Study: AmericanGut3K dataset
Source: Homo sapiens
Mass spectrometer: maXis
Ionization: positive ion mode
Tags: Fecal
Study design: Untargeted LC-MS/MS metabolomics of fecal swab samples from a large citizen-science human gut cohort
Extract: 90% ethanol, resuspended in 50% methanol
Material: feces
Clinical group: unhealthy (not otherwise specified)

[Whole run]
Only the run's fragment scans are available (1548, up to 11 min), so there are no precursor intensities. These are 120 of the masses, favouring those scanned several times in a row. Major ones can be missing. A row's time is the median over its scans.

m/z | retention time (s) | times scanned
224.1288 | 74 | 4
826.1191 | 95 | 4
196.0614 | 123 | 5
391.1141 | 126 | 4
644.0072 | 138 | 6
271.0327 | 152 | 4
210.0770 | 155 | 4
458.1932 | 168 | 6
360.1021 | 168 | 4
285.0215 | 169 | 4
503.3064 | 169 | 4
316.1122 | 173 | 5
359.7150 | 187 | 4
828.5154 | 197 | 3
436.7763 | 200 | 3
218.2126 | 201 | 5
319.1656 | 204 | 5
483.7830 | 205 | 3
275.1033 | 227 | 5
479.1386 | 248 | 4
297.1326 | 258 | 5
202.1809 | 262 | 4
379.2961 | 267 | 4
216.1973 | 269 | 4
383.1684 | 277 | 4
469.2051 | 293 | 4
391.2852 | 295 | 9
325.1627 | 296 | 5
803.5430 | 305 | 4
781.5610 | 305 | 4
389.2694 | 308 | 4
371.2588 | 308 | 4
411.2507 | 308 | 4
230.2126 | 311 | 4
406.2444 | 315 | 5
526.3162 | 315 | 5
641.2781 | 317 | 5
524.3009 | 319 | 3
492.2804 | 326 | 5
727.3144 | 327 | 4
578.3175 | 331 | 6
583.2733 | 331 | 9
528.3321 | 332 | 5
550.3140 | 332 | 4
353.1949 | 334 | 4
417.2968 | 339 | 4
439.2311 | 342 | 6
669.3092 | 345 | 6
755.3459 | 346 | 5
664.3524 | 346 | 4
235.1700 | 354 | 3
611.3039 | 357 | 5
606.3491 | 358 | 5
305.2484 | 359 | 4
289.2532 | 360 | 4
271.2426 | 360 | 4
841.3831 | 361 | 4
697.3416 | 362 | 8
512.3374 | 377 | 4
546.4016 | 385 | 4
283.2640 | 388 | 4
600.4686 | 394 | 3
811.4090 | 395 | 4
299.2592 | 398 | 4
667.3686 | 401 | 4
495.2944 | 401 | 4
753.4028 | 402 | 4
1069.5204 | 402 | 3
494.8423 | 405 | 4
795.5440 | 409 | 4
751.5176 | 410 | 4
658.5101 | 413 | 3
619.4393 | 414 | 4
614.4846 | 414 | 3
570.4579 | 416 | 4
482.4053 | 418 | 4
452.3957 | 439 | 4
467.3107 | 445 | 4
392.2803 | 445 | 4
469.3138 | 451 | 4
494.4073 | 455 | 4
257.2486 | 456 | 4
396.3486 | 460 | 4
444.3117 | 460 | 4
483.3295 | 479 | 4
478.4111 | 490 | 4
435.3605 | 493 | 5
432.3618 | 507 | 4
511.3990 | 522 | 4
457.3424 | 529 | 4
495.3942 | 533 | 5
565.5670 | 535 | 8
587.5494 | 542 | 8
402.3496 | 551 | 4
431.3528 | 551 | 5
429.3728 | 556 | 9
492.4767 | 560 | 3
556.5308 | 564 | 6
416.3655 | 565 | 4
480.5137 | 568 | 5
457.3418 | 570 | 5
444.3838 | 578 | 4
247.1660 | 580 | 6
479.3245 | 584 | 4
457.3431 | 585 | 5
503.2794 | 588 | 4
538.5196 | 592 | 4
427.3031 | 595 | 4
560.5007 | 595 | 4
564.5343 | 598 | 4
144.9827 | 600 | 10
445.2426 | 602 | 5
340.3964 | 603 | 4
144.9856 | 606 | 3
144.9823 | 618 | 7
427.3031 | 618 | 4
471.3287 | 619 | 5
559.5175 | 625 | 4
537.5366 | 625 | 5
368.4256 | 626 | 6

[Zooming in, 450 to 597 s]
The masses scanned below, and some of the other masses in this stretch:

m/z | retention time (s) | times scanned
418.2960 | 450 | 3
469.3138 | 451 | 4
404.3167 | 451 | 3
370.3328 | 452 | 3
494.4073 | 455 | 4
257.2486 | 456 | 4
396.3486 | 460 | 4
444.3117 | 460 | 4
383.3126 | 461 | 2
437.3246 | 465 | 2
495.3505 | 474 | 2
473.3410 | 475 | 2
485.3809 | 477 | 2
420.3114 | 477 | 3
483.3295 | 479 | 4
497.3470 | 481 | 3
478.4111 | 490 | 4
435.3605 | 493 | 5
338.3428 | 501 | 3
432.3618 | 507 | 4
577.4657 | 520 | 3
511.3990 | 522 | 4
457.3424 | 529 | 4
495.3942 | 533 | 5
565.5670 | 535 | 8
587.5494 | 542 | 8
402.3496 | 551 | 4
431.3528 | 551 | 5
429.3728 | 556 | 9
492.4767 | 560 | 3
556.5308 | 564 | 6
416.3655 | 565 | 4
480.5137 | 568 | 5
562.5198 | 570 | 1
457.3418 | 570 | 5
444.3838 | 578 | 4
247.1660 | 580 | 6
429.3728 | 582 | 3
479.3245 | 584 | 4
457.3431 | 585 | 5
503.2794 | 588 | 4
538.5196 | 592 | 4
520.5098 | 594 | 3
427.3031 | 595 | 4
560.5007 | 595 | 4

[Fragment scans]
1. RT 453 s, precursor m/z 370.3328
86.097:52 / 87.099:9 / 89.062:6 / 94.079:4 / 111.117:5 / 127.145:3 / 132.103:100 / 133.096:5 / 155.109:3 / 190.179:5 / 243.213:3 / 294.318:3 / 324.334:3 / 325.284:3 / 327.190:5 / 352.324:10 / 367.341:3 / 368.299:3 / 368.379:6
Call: C22H44NO3+; most likely C22H43NO3 as [M+H]+. No structure assigned. Likely class: Carboxylic acids and derivatives.

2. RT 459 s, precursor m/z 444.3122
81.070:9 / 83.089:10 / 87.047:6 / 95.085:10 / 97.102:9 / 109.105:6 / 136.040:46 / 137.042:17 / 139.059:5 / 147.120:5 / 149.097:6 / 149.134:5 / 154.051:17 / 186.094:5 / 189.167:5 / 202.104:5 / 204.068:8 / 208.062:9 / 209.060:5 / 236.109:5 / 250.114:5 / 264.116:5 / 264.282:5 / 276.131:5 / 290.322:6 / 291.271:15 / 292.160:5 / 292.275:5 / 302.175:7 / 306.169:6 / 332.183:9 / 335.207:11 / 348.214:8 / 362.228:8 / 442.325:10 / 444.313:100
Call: Ion formula probably C27H42NO4+. The call may need more than this one scan.

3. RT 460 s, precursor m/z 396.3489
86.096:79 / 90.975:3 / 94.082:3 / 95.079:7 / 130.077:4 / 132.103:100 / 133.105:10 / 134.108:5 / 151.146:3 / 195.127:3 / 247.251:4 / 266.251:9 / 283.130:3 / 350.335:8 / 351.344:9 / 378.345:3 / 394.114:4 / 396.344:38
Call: Tentatively the lipid FA 18:1 amide of leucine (C24H45NO3, [M+H]+). This scan alone may not settle the call.

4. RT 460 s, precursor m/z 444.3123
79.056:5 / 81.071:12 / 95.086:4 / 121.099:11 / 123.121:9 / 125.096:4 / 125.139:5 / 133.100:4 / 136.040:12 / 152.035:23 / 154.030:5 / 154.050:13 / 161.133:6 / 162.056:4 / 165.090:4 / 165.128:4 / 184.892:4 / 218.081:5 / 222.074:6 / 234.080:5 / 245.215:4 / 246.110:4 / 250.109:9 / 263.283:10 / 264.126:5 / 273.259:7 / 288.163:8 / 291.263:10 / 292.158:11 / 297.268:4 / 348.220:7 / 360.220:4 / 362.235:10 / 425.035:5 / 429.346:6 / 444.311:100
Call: Ion formula probably C27H42NO4+.

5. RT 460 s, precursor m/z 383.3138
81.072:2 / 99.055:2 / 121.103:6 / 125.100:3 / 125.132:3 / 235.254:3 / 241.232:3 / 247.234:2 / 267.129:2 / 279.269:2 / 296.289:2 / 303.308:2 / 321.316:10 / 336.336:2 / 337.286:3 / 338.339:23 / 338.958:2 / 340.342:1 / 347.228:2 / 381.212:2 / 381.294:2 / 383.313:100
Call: Ion formula C21H44NaO4+; adduct and structure open. This ion alone may not settle the call.

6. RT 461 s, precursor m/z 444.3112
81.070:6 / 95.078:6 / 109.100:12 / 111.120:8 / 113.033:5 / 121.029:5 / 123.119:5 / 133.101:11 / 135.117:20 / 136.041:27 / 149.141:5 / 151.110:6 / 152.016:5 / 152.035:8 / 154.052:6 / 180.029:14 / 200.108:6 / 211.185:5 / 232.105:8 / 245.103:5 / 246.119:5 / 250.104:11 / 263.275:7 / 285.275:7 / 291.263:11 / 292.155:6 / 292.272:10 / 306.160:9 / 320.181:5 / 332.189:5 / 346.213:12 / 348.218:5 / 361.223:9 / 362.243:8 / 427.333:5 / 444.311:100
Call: Ion formula probably C27H42NO4+.

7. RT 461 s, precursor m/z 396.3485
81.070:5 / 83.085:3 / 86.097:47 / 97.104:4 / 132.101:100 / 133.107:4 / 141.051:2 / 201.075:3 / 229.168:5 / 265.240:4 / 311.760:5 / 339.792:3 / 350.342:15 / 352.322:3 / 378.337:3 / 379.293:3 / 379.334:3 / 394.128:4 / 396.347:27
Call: Precursor loses CH2O2 to 350.342. Ion formula C24H46NO3+; adduct and structure open. This scan alone may not settle the call.

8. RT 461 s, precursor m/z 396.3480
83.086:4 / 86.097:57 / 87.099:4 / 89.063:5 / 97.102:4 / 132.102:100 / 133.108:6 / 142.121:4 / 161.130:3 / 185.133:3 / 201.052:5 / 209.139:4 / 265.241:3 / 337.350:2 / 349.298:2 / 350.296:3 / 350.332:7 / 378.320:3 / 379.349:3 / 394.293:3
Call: C24H46NO3+; most likely C24H45NO3 as [M+H]+. No structure assigned. Likely class: Carboxylic acids and derivatives.

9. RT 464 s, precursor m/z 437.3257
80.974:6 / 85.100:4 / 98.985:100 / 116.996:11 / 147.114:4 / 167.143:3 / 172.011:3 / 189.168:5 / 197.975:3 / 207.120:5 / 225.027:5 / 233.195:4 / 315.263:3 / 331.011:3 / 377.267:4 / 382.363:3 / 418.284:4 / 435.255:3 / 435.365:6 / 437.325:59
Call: Ion formula probably C24H46NaO5+. This ion alone may not settle the call.

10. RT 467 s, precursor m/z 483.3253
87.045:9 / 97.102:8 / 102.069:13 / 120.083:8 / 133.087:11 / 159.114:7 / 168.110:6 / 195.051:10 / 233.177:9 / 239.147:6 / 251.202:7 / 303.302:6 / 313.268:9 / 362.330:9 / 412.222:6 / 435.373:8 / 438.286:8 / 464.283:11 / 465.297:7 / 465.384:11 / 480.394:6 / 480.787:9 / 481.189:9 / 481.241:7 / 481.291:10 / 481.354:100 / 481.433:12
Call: Ion formula probably C26H47N2O4S+. This ion alone may not settle the call. Some main peaks are unassigned, so the spectrum may be mixed.

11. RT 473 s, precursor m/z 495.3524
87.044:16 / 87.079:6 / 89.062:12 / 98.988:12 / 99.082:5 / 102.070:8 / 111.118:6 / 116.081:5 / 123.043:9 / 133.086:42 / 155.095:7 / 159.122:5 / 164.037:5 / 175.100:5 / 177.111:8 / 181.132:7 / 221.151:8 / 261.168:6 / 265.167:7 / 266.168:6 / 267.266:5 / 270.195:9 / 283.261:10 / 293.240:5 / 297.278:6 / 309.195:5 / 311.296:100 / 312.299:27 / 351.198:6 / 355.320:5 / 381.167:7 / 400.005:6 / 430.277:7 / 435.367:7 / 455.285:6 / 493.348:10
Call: Low-mass fragments fit 111.118 C8H15+, 87.044 C4H7O2+.

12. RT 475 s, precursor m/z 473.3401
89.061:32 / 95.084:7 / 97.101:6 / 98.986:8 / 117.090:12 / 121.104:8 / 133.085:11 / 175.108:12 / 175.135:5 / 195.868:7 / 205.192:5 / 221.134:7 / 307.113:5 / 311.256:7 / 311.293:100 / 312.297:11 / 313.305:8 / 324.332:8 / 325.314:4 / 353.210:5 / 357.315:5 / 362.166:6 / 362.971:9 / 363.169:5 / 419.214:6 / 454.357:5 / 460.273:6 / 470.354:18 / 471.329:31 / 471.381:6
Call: Ion formula probably C28H45N2O4+. This scan alone may not settle the call.

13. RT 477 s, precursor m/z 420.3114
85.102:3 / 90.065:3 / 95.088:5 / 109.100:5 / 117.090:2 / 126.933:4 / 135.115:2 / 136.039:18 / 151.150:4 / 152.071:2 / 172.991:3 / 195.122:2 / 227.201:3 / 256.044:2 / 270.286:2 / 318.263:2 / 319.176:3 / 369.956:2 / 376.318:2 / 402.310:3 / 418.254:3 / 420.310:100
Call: Ion formula probably C25H42NO4+.

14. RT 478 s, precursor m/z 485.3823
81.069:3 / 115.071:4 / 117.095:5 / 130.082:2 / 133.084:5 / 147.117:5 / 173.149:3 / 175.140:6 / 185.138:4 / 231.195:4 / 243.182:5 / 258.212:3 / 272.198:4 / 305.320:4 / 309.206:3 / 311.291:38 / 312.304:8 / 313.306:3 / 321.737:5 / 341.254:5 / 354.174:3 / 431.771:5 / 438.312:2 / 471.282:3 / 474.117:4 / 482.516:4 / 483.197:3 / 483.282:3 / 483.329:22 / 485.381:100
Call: Precursor loses C6H12O6 to 305.320. Low-mass fragments fit 147.117 C11H15+.

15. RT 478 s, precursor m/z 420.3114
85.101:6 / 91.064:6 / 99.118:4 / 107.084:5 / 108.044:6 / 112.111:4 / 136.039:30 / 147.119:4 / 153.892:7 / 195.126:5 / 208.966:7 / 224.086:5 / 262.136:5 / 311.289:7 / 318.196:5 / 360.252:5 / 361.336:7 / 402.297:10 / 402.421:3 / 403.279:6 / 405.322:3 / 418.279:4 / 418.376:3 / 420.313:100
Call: Ion formula probably C25H42NO4+.

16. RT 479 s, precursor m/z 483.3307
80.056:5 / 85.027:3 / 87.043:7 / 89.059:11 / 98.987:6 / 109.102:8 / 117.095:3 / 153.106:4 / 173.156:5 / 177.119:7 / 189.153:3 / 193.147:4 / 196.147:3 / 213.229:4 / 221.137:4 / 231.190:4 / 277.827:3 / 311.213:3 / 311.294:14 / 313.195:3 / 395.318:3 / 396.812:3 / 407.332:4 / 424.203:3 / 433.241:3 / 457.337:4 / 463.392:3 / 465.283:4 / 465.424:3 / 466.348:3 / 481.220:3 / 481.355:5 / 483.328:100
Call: Ion formula probably C25H48NaO7+. This ion alone may not settle the call.

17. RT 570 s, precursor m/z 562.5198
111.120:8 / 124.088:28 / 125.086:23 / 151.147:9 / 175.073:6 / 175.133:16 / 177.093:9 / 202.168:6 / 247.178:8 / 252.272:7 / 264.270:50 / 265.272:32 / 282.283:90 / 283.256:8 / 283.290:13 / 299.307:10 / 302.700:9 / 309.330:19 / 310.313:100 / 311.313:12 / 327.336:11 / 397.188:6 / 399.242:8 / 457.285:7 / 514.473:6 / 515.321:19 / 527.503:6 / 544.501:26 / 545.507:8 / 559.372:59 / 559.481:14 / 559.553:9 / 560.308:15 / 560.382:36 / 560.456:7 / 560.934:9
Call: Lipid: Cer 18:1;O2/18:2 (C36H67NO3, [M+H]+).

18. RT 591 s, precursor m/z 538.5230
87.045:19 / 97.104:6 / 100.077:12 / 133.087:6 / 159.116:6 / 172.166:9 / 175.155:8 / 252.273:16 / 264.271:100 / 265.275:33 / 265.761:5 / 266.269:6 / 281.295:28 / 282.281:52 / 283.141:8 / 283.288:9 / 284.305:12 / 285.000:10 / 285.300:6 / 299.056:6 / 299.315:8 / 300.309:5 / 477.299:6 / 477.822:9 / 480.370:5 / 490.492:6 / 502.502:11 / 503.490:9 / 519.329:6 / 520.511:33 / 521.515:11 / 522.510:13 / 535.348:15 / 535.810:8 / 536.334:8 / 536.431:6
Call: Cer 18:1;O2/16:0, C34H67NO3, [M+H]+; ceramide by its class-specific fragments. Double-bond positions are not determined.

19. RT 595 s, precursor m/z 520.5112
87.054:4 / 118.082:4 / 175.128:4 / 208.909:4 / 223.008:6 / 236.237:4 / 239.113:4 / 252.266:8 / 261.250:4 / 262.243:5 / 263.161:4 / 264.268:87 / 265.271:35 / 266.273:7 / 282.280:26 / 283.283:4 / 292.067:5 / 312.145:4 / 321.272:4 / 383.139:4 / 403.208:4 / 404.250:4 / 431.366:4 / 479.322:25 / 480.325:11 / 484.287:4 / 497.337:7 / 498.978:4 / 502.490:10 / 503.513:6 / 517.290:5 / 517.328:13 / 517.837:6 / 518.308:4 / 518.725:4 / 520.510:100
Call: Elutes with scan 18, and the two masses fit one molecule, C34H67NO3, as [M+H]+ there and [M+H-H2O]+ here. The ion is then C34H66NO2+.

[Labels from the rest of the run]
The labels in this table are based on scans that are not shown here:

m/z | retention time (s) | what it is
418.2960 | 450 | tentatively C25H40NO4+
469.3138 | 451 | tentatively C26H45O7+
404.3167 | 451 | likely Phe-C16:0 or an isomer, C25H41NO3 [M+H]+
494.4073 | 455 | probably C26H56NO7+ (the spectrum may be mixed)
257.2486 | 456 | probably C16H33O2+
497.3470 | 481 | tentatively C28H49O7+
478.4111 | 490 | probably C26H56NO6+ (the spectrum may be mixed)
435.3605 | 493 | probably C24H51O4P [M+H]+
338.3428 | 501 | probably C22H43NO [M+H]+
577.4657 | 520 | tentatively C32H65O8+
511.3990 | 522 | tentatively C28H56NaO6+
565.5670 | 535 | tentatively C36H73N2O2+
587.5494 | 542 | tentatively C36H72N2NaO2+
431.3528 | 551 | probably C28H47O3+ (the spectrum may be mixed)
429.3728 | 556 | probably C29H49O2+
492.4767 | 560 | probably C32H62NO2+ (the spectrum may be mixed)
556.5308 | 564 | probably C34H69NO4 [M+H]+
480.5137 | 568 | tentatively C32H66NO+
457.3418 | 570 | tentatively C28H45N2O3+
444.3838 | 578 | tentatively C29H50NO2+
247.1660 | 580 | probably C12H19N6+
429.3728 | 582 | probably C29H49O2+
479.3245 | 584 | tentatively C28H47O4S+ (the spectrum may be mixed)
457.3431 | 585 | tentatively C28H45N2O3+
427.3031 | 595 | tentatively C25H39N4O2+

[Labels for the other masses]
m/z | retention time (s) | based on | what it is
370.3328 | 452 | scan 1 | probably C22H43NO3 [M+H]+
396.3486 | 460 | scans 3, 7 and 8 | tentatively FA 18:1 amide of leucine, C24H45NO3 [M+H]+
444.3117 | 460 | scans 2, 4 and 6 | tentatively C27H42NO4+
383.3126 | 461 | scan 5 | probably C21H44NaO4+
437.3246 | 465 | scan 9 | tentatively C24H46NaO5+
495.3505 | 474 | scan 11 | unknown
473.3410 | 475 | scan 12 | tentatively C28H45N2O4+
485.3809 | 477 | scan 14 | unknown
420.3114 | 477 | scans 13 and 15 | tentatively C25H42NO4+
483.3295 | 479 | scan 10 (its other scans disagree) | tentatively C26H47N2O4S+ (the spectrum may be mixed)
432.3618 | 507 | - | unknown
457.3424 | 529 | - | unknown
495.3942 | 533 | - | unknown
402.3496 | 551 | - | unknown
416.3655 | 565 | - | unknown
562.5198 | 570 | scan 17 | Cer 18:1;O2/18:2, C36H67NO3 [M+H]+
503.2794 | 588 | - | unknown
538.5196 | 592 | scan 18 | Cer 18:1;O2/16:0, C34H67NO3 [M+H]+
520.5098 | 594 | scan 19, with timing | probably [M+H-H2O]+ of the molecule that gives 538.5196 (Cer 18:1;O2/16:0)
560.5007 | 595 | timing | probably [M+Na]+ of the molecule that gives 538.5196 (Cer 18:1;O2/16:0)

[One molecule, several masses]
- At 592 s, 3 masses probably come from one molecule, Cer 18:1;O2/16:0 (C34H67NO3): 538.5196 [M+H]+, 560.5007 [M+Na]+ and 520.5098 [M+H-H2O]+.